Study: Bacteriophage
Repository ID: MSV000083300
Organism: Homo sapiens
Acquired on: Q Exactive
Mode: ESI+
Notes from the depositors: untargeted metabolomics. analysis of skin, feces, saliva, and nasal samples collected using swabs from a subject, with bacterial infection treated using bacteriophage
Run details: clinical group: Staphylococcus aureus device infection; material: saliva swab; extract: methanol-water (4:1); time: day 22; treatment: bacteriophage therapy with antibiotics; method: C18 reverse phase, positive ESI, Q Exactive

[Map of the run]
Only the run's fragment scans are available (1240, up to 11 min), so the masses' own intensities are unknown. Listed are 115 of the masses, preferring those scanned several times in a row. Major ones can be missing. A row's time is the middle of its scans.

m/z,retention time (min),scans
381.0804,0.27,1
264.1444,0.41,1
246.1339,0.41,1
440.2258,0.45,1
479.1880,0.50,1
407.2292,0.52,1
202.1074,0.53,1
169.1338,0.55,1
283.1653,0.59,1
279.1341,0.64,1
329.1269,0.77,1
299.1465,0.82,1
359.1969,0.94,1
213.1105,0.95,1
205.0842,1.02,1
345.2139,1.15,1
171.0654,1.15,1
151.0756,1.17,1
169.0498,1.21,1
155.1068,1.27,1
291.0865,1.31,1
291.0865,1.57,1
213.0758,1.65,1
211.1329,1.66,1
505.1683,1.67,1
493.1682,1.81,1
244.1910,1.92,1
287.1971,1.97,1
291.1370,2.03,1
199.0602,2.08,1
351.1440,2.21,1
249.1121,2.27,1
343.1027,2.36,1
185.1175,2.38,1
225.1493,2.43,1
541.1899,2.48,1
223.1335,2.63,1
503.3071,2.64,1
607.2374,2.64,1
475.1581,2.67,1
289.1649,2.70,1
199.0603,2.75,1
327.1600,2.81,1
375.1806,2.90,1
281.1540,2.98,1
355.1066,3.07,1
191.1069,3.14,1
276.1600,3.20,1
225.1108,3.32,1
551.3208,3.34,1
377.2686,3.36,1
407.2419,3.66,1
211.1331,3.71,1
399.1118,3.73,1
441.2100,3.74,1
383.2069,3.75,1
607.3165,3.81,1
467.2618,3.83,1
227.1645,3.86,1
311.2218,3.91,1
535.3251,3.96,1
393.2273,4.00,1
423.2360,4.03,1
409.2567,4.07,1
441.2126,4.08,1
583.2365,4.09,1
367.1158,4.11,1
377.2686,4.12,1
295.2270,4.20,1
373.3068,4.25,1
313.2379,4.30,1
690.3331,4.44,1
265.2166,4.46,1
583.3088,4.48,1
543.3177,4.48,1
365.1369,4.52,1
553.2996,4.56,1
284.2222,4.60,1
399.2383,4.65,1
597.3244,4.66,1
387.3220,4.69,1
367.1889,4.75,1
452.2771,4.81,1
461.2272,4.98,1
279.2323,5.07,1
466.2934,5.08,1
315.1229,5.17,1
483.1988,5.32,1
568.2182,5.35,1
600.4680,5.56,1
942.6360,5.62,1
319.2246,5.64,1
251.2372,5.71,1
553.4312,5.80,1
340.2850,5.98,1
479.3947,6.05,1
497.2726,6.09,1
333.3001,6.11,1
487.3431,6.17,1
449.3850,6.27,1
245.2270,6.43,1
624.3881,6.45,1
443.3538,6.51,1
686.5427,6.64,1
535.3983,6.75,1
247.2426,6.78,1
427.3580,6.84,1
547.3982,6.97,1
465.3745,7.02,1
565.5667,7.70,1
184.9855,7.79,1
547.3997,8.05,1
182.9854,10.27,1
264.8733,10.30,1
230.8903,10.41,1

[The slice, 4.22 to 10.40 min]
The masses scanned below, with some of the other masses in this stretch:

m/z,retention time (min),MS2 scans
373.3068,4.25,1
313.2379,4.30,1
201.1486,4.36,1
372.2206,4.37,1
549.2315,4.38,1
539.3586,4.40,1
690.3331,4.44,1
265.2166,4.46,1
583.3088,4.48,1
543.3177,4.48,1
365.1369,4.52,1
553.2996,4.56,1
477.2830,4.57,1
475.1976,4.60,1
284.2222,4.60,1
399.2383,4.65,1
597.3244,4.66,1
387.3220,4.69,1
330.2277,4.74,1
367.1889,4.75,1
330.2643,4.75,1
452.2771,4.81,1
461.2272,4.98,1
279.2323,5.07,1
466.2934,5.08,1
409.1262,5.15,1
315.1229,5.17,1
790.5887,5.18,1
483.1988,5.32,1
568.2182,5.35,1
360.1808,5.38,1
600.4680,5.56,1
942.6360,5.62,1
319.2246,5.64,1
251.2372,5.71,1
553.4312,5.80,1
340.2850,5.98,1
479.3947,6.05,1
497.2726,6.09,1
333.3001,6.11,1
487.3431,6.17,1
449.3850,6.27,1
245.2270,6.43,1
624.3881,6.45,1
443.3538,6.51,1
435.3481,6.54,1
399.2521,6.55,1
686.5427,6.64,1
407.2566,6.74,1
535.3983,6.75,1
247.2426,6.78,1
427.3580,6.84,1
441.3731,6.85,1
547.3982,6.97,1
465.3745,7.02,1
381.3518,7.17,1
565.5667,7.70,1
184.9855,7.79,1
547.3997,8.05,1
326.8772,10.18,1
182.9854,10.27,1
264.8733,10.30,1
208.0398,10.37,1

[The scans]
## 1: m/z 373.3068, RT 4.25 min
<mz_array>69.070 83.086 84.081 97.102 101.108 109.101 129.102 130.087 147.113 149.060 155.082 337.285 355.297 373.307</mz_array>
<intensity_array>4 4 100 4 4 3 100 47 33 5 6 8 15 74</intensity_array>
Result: Likely formula C20H40N2O4 ([M+H]+, ion C20H41N2O4+). Likely class: Carboxylic acids and derivatives.
Ranked candidates for C20H40N2O4 [M+H]+:
  3-hydroxytetradecanoyl lysine, CCCCCCCCCCCC(O)CC(=O)NC(CCCCN)C(=O)O (in silico) 0.12
  other 0.88
Peaks:
  m/z 373.307 precursor
  m/z 355.297 C20H39N2O3+ (H2O lost)
  m/z 337.285 C20H37N2O2+ (2 H2O lost)
  m/z 155.082 C7H11N2O2+
  m/z 149.060 C9H9O2+
  m/z 147.113 C6H15N2O2+
  m/z 130.087 C6H12NO2+
  m/z 129.102 C6H13N2O+
  m/z 101.108 C5H13N2+
  m/z 97.102 C7H13+
  m/z 84.081 C5H10N+

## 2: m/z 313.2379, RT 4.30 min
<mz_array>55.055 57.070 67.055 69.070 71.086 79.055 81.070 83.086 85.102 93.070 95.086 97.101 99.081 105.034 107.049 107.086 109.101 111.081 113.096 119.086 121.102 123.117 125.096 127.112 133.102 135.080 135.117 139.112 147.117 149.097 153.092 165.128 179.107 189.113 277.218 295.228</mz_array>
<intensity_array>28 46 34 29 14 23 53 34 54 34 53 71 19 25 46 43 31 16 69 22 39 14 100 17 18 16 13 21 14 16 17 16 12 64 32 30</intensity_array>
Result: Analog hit: FA 18:2;O | [M+H]+ | delta +15.9949 | +O. Formula C18H32O4, [M+H]+. The scaffold is a hypothesis.
Peaks:
  m/z 295.228 C18H31O3+ (H2O lost)
  m/z 277.218 C18H29O2+ (2 H2O lost)
  m/z 189.113 C9H17O4+
  m/z 165.128 C11H17O+
  m/z 149.097 C10H13O+
  m/z 147.117 C11H15+
  m/z 139.112 C9H15O+
  m/z 135.117 C10H15+
  m/z 135.080 C9H11O+
  m/z 133.102 C10H13+
  m/z 127.112 C8H15O+
  m/z 125.096 C8H13O+
  m/z 123.117 C9H15+
  m/z 121.102 C9H13+
  m/z 119.086 C9H11+
  m/z 113.096 C7H13O+
  m/z 111.081 C7H11O+
  m/z 109.101 C8H13+
  m/z 107.086 C8H11+
  m/z 107.049 C7H7O+
  m/z 99.081 C6H11O+
  m/z 97.101 C7H13+
  m/z 95.086 C7H11+
  m/z 93.070 C7H9+
  m/z 85.102 C6H13+
  m/z 83.086 C6H11+
  m/z 81.070 C6H9+
  m/z 79.055 C6H7+
  m/z 71.086 C5H11+
  m/z 69.070 C5H9+
  m/z 67.055 C5H7+
  m/z 57.070 C4H9+
  m/z 55.055 C4H7+

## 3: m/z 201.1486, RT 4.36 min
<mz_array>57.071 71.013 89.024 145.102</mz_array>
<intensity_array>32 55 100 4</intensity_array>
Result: Ion formula C11H21O3+; adduct and structure open.
Peaks:
  m/z 89.024 C3H5O3+
  m/z 71.013 C3H3O2+
  m/z 57.071 C4H9+

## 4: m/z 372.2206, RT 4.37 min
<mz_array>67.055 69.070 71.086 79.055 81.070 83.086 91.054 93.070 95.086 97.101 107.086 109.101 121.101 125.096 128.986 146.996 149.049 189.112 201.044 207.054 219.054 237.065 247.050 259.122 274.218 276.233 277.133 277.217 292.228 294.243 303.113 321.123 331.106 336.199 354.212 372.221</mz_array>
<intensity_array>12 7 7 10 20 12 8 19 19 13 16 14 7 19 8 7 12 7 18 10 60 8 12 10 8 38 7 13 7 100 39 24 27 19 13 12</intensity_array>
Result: Ion formula C19H34NO4S+; adduct and structure open.
Peaks:
  m/z 372.221 precursor
  m/z 354.212 C19H32NO3S+ (H2O lost)
  m/z 336.199 C19H30NO2S+ (2 H2O lost)
  m/z 294.243 C18H32NO2+ (CH2O2S lost)
  m/z 292.228 C18H30NO2+ (CH4O2S lost)
  m/z 277.217 C18H29O2+ (CH5NO2S lost)
  m/z 276.233 C18H30NO+ (CH4O3S lost)
  m/z 274.218 C18H28NO+
  m/z 189.112 C9H17O4+
  m/z 125.096 C8H13O+
  m/z 121.101 C9H13+
  m/z 109.101 C8H13+
  m/z 107.086 C8H11+
  m/z 97.101 C7H13+
  m/z 95.086 C7H11+
  m/z 93.070 C7H9+
  m/z 91.054 C7H7+
  m/z 83.086 C6H11+
  m/z 81.070 C6H9+
  m/z 79.055 C6H7+
  m/z 71.086 C5H11+
  m/z 69.070 C5H9+
  m/z 67.055 C5H7+

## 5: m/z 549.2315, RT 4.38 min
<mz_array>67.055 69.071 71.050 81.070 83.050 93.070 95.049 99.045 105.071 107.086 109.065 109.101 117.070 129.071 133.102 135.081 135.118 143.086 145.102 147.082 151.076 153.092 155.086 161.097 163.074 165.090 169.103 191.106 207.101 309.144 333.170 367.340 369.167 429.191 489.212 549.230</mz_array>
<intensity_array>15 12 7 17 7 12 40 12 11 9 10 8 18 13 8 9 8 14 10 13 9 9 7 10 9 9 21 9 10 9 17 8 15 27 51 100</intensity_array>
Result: Likely formula C26H38O11 ([M+Na]+, ion C26H38NaO11+).
Peaks:
  m/z 549.230 precursor
  m/z 429.191 C24H29O7+
  m/z 369.167 C20H26NaO5+
  m/z 333.170 C19H25O5+
  m/z 207.101 C12H15O3+
  m/z 191.106 C12H15O2+
  m/z 165.090 C10H13O2+
  m/z 161.097 C11H13O+
  m/z 155.086 C12H11+
  m/z 153.092 C9H13O2+
  m/z 151.076 C9H11O2+
  m/z 147.082 C10H11O+
  m/z 145.102 C11H13+
  m/z 143.086 C11H11+
  m/z 135.118 C10H15+
  m/z 135.081 C9H11O+
  m/z 133.102 C10H13+
  m/z 129.071 C10H9+
  m/z 117.070 C9H9+
  m/z 109.101 C8H13+
  m/z 109.065 C7H9O+
  m/z 107.086 C8H11+
  m/z 105.071 C8H9+
  m/z 99.045 C5H7O2+
  m/z 95.049 C6H7O+
  m/z 93.070 C7H9+
  m/z 83.050 C5H7O+
  m/z 81.070 C6H9+
  m/z 71.050 C4H7O+
  m/z 69.071 C5H9+
  m/z 67.055 C5H7+

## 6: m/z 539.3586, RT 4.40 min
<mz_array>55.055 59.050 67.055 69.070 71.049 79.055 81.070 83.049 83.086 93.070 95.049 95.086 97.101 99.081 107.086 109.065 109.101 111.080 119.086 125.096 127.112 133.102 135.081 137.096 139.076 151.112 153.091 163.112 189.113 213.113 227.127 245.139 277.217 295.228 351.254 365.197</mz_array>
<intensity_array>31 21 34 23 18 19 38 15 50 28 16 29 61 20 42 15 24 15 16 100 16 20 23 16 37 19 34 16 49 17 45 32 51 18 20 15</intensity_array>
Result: Best ion formula, uncertain: C30H51O8+.
Peaks:
  m/z 365.197 C20H29O6+
  m/z 351.254 C21H35O4+
  m/z 295.228 C18H31O3+
  m/z 277.217 C18H29O2+
  m/z 245.139 C12H21O5+
  m/z 227.127 C12H19O4+
  m/z 213.113 C11H17O4+
  m/z 189.113 C9H17O4+
  m/z 163.112 C11H15O+
  m/z 153.091 C9H13O2+
  m/z 151.112 C10H15O+
  m/z 139.076 C8H11O2+
  m/z 137.096 C9H13O+
  m/z 135.081 C9H11O+
  m/z 133.102 C10H13+
  m/z 127.112 C8H15O+
  m/z 125.096 C8H13O+
  m/z 119.086 C9H11+
  m/z 111.080 C7H11O+
  m/z 109.101 C8H13+
  m/z 109.065 C7H9O+
  m/z 107.086 C8H11+
  m/z 99.081 C6H11O+
  m/z 97.101 C7H13+
  m/z 95.086 C7H11+
  m/z 95.049 C6H7O+
  m/z 93.070 C7H9+
  m/z 83.086 C6H11+
  m/z 83.049 C5H7O+
  m/z 81.070 C6H9+
  m/z 79.055 C6H7+
  m/z 71.049 C4H7O+
  m/z 69.070 C5H9+
  m/z 67.055 C5H7+
  m/z 59.050 C3H7O+
  m/z 55.055 C4H7+

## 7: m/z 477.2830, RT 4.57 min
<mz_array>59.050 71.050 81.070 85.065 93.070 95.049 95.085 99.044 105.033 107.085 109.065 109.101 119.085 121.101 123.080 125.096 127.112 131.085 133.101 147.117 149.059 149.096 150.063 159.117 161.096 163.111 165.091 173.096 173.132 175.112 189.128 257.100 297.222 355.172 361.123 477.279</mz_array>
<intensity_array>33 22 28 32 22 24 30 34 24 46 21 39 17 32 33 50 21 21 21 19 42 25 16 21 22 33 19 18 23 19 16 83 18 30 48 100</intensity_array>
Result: Low-mass fragments fit 173.132 C13H17+, 159.117 C12H15+, 147.117 C11H15+, 133.101 C10H13+, 131.085 C10H11+, 127.112 C8H15O+, 121.101 C9H13+, 119.085 C9H11+, 109.101 C8H13+, 107.085 C8H11+, 99.044 C5H7O2+, 95.085 C7H11+, 95.049 C6H7O+, 93.070 C7H9+, 85.065 C5H9O+, 81.070 C6H9+, 71.050 C4H7O+, 59.050 C3H7O+. No formula scored well. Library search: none.

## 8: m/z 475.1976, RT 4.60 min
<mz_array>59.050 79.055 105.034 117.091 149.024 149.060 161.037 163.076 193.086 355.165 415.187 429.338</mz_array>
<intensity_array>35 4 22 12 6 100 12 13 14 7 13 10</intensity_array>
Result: Ion formula C25H31O9+; adduct and structure open. This ion alone may not settle the call.
Peaks:
  m/z 193.086 C11H13O3+
  m/z 163.076 C10H11O2+
  m/z 149.060 C9H9O2+
  m/z 149.024 C8H5O3+
  m/z 117.091 C6H13O2+
  m/z 105.034 C7H5O+
  m/z 59.050 C3H7O+

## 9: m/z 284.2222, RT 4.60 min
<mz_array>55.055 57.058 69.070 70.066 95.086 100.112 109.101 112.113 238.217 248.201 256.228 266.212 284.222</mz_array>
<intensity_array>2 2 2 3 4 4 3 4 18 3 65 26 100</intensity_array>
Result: Ion formula C16H30NO3+; adduct and structure open.
Peaks:
  m/z 284.222 precursor
  m/z 266.212 C16H28NO2+ (H2O lost)
  m/z 256.228 C15H30NO2+ (CO lost)
  m/z 248.201 C16H26NO+ (2 H2O lost)
  m/z 238.217 C15H28NO+ (CH2O2 lost)
  m/z 112.113 C7H14N+
  m/z 100.112 C6H14N+
  m/z 95.086 C7H11+
  m/z 70.066 C4H8N+

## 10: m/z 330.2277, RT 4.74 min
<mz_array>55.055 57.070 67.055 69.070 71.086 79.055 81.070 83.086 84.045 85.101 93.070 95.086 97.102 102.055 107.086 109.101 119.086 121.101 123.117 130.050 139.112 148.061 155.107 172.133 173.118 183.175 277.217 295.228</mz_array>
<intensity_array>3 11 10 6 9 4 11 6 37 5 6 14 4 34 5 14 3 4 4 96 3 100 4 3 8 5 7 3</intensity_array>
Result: [M+H]+, C17H31NO5, CCCCCCCCCCCC(=O)NC(CCC(=O)O)C(=O)O, glutamate dodecanoic acid [level 2] Branching and double-bond position are not determined by this spectrum.
Peaks:
  m/z 183.175 C12H23O+
  m/z 148.061 C5H10NO4+
  m/z 130.050 C5H8NO3+
  m/z 123.117 C9H15+
  m/z 109.101 C8H13+
  m/z 102.055 C4H8NO2+
  m/z 97.102 C7H13+
  m/z 95.086 C7H11+
  m/z 85.101 C6H13+
  m/z 84.045 C4H6NO+
  m/z 83.086 C6H11+
  m/z 81.070 C6H9+
  m/z 71.086 C5H11+
  m/z 69.070 C5H9+
  m/z 67.055 C5H7+
  m/z 57.070 C4H9+
  m/z 55.055 C4H7+

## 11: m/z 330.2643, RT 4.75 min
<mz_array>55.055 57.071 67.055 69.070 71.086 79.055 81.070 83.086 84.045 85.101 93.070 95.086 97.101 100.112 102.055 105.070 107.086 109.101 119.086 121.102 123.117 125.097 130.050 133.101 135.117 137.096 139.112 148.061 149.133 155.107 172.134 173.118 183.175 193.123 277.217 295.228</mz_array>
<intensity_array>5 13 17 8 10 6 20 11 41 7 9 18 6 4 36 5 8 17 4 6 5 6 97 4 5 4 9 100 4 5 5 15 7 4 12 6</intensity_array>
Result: Ion formula C18H36NO4+; adduct and structure open.
Peaks:
  m/z 295.228 C18H31O3+ (H2O + NH3 lost)
  m/z 277.217 C18H29O2+ (2 H2O + NH3 lost)
  m/z 183.175 C12H23O+
  m/z 173.118 C9H17O3+
  m/z 172.134 C9H18NO2+
  m/z 155.107 C9H15O2+
  m/z 148.061 C5H10NO4+
  m/z 139.112 C9H15O+
  m/z 135.117 C10H15+
  m/z 130.050 C5H8NO3+
  m/z 125.097 C8H13O+
  m/z 123.117 C9H15+
  m/z 121.102 C9H13+
  m/z 119.086 C9H11+
  m/z 109.101 C8H13+
  m/z 107.086 C8H11+
  m/z 105.070 C8H9+
  m/z 102.055 C4H8NO2+
  m/z 100.112 C6H14N+
  m/z 97.101 C7H13+
  m/z 95.086 C7H11+
  m/z 93.070 C7H9+
  m/z 85.101 C6H13+
  m/z 84.045 C4H6NO+
  m/z 83.086 C6H11+
  m/z 81.070 C6H9+
  m/z 79.055 C6H7+
  m/z 71.086 C5H11+
  m/z 69.070 C5H9+
  m/z 67.055 C5H7+
  m/z 57.071 C4H9+
  m/z 55.055 C4H7+

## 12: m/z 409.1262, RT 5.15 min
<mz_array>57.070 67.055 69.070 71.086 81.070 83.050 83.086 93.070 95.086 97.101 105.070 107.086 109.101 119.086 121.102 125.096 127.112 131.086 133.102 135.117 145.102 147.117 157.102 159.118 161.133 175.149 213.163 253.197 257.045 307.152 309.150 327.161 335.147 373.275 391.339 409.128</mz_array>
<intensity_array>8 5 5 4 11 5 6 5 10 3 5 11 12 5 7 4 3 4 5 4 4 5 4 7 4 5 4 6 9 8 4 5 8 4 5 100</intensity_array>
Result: Likely formula C21H22O7 ([M+Na]+, ion C21H22NaO7+).
Peaks:
  m/z 409.128 precursor
  m/z 257.045 C14H9O5+
  m/z 175.149 C13H19+
  m/z 161.133 C12H17+
  m/z 159.118 C12H15+
  m/z 157.102 C12H13+
  m/z 147.117 C11H15+
  m/z 145.102 C11H13+
  m/z 135.117 C10H15+
  m/z 133.102 C10H13+
  m/z 131.086 C10H11+
  m/z 127.112 C8H15O+
  m/z 125.096 C8H13O+
  m/z 121.102 C9H13+
  m/z 119.086 C9H11+
  m/z 109.101 C8H13+
  m/z 107.086 C8H11+
  m/z 105.070 C8H9+
  m/z 97.101 C7H13+
  m/z 95.086 C7H11+
  m/z 93.070 C7H9+
  m/z 83.086 C6H11+
  m/z 83.050 C5H7O+
  m/z 81.070 C6H9+
  m/z 71.086 C5H11+
  m/z 69.070 C5H9+
  m/z 67.055 C5H7+
  m/z 57.070 C4H9+

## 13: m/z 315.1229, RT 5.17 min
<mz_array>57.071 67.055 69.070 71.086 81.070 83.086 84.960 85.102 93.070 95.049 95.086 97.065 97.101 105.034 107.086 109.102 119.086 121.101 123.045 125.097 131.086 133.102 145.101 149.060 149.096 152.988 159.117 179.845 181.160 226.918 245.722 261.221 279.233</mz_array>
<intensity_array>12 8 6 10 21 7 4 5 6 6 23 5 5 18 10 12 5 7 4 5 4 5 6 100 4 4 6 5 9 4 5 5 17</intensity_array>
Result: [M+H]+ of C18H18O5; best candidate, uncertain: Diethylene glycol dibenzoate, O=C(OCCOCCOC(=O)c1ccccc1)c1ccccc1.
Ranked candidates for C18H18O5 [M+H]+:
  Diethylene glycol dibenzoate, O=C(OCCOCCOC(=O)c1ccccc1)c1ccccc1 0.63
  other 0.37
Peaks:
  m/z 159.117 C12H15+
  m/z 149.060 C9H9O2+
  m/z 145.101 C11H13+
  m/z 133.102 C10H13+
  m/z 125.097 C8H13O+
  m/z 121.101 C9H13+
  m/z 119.086 C9H11+
  m/z 109.102 C8H13+
  m/z 107.086 C8H11+
  m/z 105.034 C7H5O+
  m/z 97.101 C7H13+
  m/z 97.065 C6H9O+
  m/z 95.086 C7H11+
  m/z 95.049 C6H7O+
  m/z 93.070 C7H9+
  m/z 85.102 C6H13+
  m/z 83.086 C6H11+
  m/z 81.070 C6H9+
  m/z 71.086 C5H11+
  m/z 69.070 C5H9+
  m/z 67.055 C5H7+
  m/z 57.071 C4H9+

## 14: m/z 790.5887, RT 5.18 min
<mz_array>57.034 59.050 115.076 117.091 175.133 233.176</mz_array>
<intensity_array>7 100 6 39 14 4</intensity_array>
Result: Likely CC(O)COC(C)COC(C)COC(C)COC(C)COC(C)COC(C)COC(C)COC(C)COC(C)COC(C)COC(C)COC(C)CO (C39H80O14, [M+NH4]+). Likely class: Organooxygen compounds.
Ranked candidates for C39H80O14 [M+NH4]+:
  CC(O)COC(C)COC(C)COC(C)COC(C)COC(C)COC(C)COC(C)COC(C)COC(C)COC(C)COC(C)COC(C)CO 0.77
  other 0.23
Peaks:
  m/z 175.133 C9H19O3+
  m/z 117.091 C6H13O2+
  m/z 115.076 C6H11O2+
  m/z 59.050 C3H7O+
  m/z 57.034 C3H5O+

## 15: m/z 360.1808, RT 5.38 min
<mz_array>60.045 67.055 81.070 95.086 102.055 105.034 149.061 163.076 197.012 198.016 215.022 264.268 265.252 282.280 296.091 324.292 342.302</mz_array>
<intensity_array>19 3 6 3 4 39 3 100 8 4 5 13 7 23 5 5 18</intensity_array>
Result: [M+NH4]+ of C20H22O5; a weak lead is Di(propylene glycol) dibenzoate, CC(COCC(C)OC(=O)c1ccccc1)OC(=O)c1ccccc1 or something close to it. Likely class: Benzene and substituted derivatives.
Ranked candidates for C20H22O5 [M+NH4]+:
  Di(propylene glycol) dibenzoate, CC(COCC(C)OC(=O)c1ccccc1)OC(=O)c1ccccc1 0.37
  2-(2-benzoyloxypropoxy)propyl benzoate, CC(COC(=O)c1ccccc1)OCC(C)OC(=O)c1ccccc1 0.15
  3-(3-benzoyloxypropoxy)propyl benzoate, O=C(OCCCOCCCOC(=O)c1ccccc1)c1ccccc1 0.12
  2-(1-benzoyloxypropan-2-yloxy)propyl benzoate, CC(COC(=O)c1ccccc1)OC(C)COC(=O)c1ccccc1 0.08
  other 0.28
Peaks:
  m/z 163.076 C10H11O2+
  m/z 105.034 C7H5O+
  m/z 81.070 C6H9+

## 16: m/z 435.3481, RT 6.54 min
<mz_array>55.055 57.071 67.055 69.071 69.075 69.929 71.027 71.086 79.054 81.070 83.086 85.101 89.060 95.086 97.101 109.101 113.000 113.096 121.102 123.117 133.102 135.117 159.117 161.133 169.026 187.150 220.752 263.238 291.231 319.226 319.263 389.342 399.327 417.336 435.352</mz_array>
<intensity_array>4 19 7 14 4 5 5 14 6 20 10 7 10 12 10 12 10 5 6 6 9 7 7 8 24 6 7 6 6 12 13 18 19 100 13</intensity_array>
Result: Best ion formula, uncertain: C27H47O4+.
Peaks:
  m/z 435.352 precursor
  m/z 417.336 C27H45O3+ (H2O lost)
  m/z 399.327 C27H43O2+ (2 H2O lost)
  m/z 389.342 C26H45O2+ (CH2O2 lost)
  m/z 319.263 C21H35O2+
  m/z 319.226 C20H31O3+
  m/z 291.231 C19H31O2+
  m/z 263.238 C18H31O+
  m/z 161.133 C12H17+
  m/z 159.117 C12H15+
  m/z 135.117 C10H15+
  m/z 133.102 C10H13+
  m/z 123.117 C9H15+
  m/z 121.102 C9H13+
  m/z 113.096 C7H13O+
  m/z 109.101 C8H13+
  m/z 97.101 C7H13+
  m/z 95.086 C7H11+
  m/z 85.101 C6H13+
  m/z 83.086 C6H11+
  m/z 81.070 C6H9+
  m/z 79.054 C6H7+
  m/z 71.086 C5H11+
  m/z 69.071 C5H9+
  m/z 67.055 C5H7+
  m/z 57.071 C4H9+
  m/z 55.055 C4H7+

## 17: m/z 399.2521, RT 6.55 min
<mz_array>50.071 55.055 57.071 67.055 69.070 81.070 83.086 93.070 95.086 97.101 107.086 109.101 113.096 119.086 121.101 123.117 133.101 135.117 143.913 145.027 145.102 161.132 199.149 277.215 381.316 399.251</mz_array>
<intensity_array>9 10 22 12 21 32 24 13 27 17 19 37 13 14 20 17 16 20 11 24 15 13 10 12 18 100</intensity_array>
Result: Best ion formula, uncertain: C23H36NaO4+.
Peaks:
  m/z 399.251 precursor
  m/z 277.215 C16H30NaO2+
  m/z 199.149 C15H19+
  m/z 161.132 C12H17+
  m/z 145.102 C11H13+
  m/z 145.027 C7H6NaO2+
  m/z 135.117 C10H15+
  m/z 133.101 C10H13+
  m/z 123.117 C9H15+
  m/z 121.101 C9H13+
  m/z 119.086 C9H11+
  m/z 113.096 C7H13O+
  m/z 109.101 C8H13+
  m/z 107.086 C8H11+
  m/z 97.101 C7H13+
  m/z 95.086 C7H11+
  m/z 93.070 C7H9+
  m/z 83.086 C6H11+
  m/z 81.070 C6H9+
  m/z 69.070 C5H9+
  m/z 67.055 C5H7+
  m/z 57.071 C4H9+
  m/z 55.055 C4H7+

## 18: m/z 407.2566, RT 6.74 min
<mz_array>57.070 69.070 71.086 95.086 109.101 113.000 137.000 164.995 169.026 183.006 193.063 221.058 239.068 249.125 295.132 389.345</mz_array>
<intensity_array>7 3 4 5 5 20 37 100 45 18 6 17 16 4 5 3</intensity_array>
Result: Best ion formula, uncertain: C25H36NaO3+. This ion alone may not settle the call.
Peaks:
  m/z 295.132 C17H20NaO3+
  m/z 239.068 C13H12NaO3+
  m/z 221.058 C13H10NaO2+
  m/z 193.063 C12H10NaO+
  m/z 169.026 C9H6NaO2+
  m/z 109.101 C8H13+
  m/z 95.086 C7H11+
  m/z 71.086 C5H11+
  m/z 57.070 C4H9+

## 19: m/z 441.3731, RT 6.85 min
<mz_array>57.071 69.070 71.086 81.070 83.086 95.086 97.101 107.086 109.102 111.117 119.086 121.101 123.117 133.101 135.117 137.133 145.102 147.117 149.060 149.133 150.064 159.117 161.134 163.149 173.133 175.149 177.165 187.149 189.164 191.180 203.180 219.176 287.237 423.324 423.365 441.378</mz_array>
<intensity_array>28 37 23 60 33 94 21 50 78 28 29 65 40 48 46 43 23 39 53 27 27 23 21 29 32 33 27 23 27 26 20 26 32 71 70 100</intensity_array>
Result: Likely formula C30H48O2 ([M+H]+, ion C30H49O2+). Likely class: Prenol lipids.
Ranked candidates for C30H48O2 [M+H]+:
  allobetulone, CC1(C)CCC23CCC4(C)C(CCC5C6(C)CCC(=O)C(C)(C)C6CCC54C)C2C1OC3 0.08
  Canophyllal, CC1C(=O)CCC2C1(C)CCC1C2(C)CCC2(C)C3CC(C)(C)CCC3(C=O)CCC12C 0.06
  other 0.86
Peaks:
  m/z 441.378 precursor
  m/z 287.237 C20H31O+
  m/z 219.176 C15H23O+
  m/z 203.180 C15H23+
  m/z 191.180 C14H23+
  m/z 189.164 C14H21+
  m/z 187.149 C14H19+
  m/z 177.165 C13H21+
  m/z 175.149 C13H19+
  m/z 173.133 C13H17+
  m/z 163.149 C12H19+
  m/z 161.134 C12H17+
  m/z 159.117 C12H15+
  m/z 149.133 C11H17+
  m/z 149.060 C9H9O2+
  m/z 147.117 C11H15+
  m/z 145.102 C11H13+
  m/z 137.133 C10H17+
  m/z 135.117 C10H15+
  m/z 133.101 C10H13+
  m/z 123.117 C9H15+
  m/z 121.101 C9H13+
  m/z 119.086 C9H11+
  m/z 111.117 C8H15+
  m/z 109.102 C8H13+
  m/z 107.086 C8H11+
  m/z 97.101 C7H13+
  m/z 95.086 C7H11+
  m/z 83.086 C6H11+
  m/z 81.070 C6H9+
  m/z 71.086 C5H11+
  m/z 69.070 C5H9+
  m/z 57.071 C4H9+

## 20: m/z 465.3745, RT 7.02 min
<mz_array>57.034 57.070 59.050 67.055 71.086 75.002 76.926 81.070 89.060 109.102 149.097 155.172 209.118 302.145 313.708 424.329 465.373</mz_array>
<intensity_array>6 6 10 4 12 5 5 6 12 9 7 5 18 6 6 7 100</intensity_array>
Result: Low-mass fragments fit 149.097 C10H13O+, 109.102 C8H13+, 89.060 C4H9O2+, 81.070 C6H9+, 71.086 C5H11+, 67.055 C5H7+, 59.050 C3H7O+, 57.070 C4H9+, 57.034 C3H5O+. No formula scored well. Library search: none.

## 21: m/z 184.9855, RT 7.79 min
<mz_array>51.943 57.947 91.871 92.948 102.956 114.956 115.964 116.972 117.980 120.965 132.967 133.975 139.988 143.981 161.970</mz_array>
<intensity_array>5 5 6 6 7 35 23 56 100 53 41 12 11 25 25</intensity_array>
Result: Reads as inorganic or metal-containing ion.

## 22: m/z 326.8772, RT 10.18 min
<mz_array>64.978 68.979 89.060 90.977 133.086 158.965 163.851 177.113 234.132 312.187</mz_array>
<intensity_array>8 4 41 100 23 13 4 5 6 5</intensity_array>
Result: Reads as inorganic or metal-containing ion.

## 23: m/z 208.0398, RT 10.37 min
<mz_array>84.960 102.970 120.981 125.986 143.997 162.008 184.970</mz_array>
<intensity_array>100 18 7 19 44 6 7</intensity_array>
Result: Likely calcium adduct ion: CaC7H10N3O2+.

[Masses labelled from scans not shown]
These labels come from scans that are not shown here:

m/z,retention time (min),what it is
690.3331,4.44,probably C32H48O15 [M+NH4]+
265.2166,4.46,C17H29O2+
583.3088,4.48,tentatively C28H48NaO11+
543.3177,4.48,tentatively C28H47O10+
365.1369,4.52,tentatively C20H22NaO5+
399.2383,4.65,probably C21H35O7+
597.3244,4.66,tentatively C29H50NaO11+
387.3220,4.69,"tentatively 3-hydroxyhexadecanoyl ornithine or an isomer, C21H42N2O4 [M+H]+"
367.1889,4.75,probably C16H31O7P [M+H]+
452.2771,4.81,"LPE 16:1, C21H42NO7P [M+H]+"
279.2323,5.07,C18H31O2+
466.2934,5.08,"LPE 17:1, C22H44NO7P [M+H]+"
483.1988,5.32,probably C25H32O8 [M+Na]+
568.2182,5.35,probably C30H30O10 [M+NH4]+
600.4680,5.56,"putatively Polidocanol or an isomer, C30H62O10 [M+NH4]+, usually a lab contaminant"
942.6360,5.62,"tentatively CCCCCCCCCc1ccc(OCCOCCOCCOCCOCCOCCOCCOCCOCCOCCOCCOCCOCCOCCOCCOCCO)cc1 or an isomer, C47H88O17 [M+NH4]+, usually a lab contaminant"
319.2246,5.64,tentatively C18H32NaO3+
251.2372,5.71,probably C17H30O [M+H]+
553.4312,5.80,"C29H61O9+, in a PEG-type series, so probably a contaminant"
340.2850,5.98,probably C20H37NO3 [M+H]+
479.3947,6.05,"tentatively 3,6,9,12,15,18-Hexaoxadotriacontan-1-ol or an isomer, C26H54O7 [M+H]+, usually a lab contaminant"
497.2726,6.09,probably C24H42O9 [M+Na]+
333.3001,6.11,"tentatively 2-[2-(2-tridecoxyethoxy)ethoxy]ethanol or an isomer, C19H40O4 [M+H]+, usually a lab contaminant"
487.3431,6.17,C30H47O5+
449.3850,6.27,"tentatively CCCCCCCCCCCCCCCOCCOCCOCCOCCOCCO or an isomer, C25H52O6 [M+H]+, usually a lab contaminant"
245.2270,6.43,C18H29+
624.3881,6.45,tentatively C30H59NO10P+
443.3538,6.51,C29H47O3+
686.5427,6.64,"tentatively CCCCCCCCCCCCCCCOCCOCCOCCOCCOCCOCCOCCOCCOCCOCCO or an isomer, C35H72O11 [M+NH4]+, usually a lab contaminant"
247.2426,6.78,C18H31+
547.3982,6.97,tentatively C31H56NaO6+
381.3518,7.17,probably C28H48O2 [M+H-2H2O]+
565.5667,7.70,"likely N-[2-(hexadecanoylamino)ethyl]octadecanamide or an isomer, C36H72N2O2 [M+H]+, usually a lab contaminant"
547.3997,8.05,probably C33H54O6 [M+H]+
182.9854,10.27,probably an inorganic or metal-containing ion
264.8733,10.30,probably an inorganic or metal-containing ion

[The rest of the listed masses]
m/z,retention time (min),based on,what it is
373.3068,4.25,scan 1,probably C20H40N2O4 [M+H]+
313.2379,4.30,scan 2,probably C18H32O4 [M+H]+
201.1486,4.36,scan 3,C11H21O3+
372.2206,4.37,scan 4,C19H34NO4S+
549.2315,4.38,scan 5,probably C26H38O11 [M+Na]+
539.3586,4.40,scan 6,tentatively C30H51O8+
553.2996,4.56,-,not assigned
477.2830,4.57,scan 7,not assigned
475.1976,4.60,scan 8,probably C25H31O9+
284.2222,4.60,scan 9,C16H30NO3+
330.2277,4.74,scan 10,"putatively glutamate dodecanoic acid or an isomer, C17H31NO5 [M+H]+"
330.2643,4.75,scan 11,C18H36NO4+
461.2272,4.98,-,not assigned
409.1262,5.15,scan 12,probably C21H22O7 [M+Na]+
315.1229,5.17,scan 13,"tentatively Diethylene glycol dibenzoate, C18H18O5 [M+H]+, usually a lab contaminant"
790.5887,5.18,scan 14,"likely CC(O)COC(C)COC(C)COC(C)COC(C)COC(C)COC(C)COC(C)COC(C)COC(C)COC(C)COC(C)COC(C)CO, C39H80O14 [M+NH4]+, usually a lab contaminant"
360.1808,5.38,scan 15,"tentatively Di(propylene glycol) dibenzoate or an isomer, C20H22O5 [M+NH4]+, usually a lab contaminant"
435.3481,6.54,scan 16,tentatively C27H47O4+
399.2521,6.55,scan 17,tentatively C23H36NaO4+
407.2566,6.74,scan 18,tentatively C25H36NaO3+
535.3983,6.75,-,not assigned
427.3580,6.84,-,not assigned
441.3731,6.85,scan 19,probably C30H48O2 [M+H]+
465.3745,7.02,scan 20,not assigned
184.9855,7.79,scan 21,probably an inorganic or metal-containing ion
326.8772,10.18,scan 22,probably an inorganic or metal-containing ion
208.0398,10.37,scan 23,probably a calcium adduct ion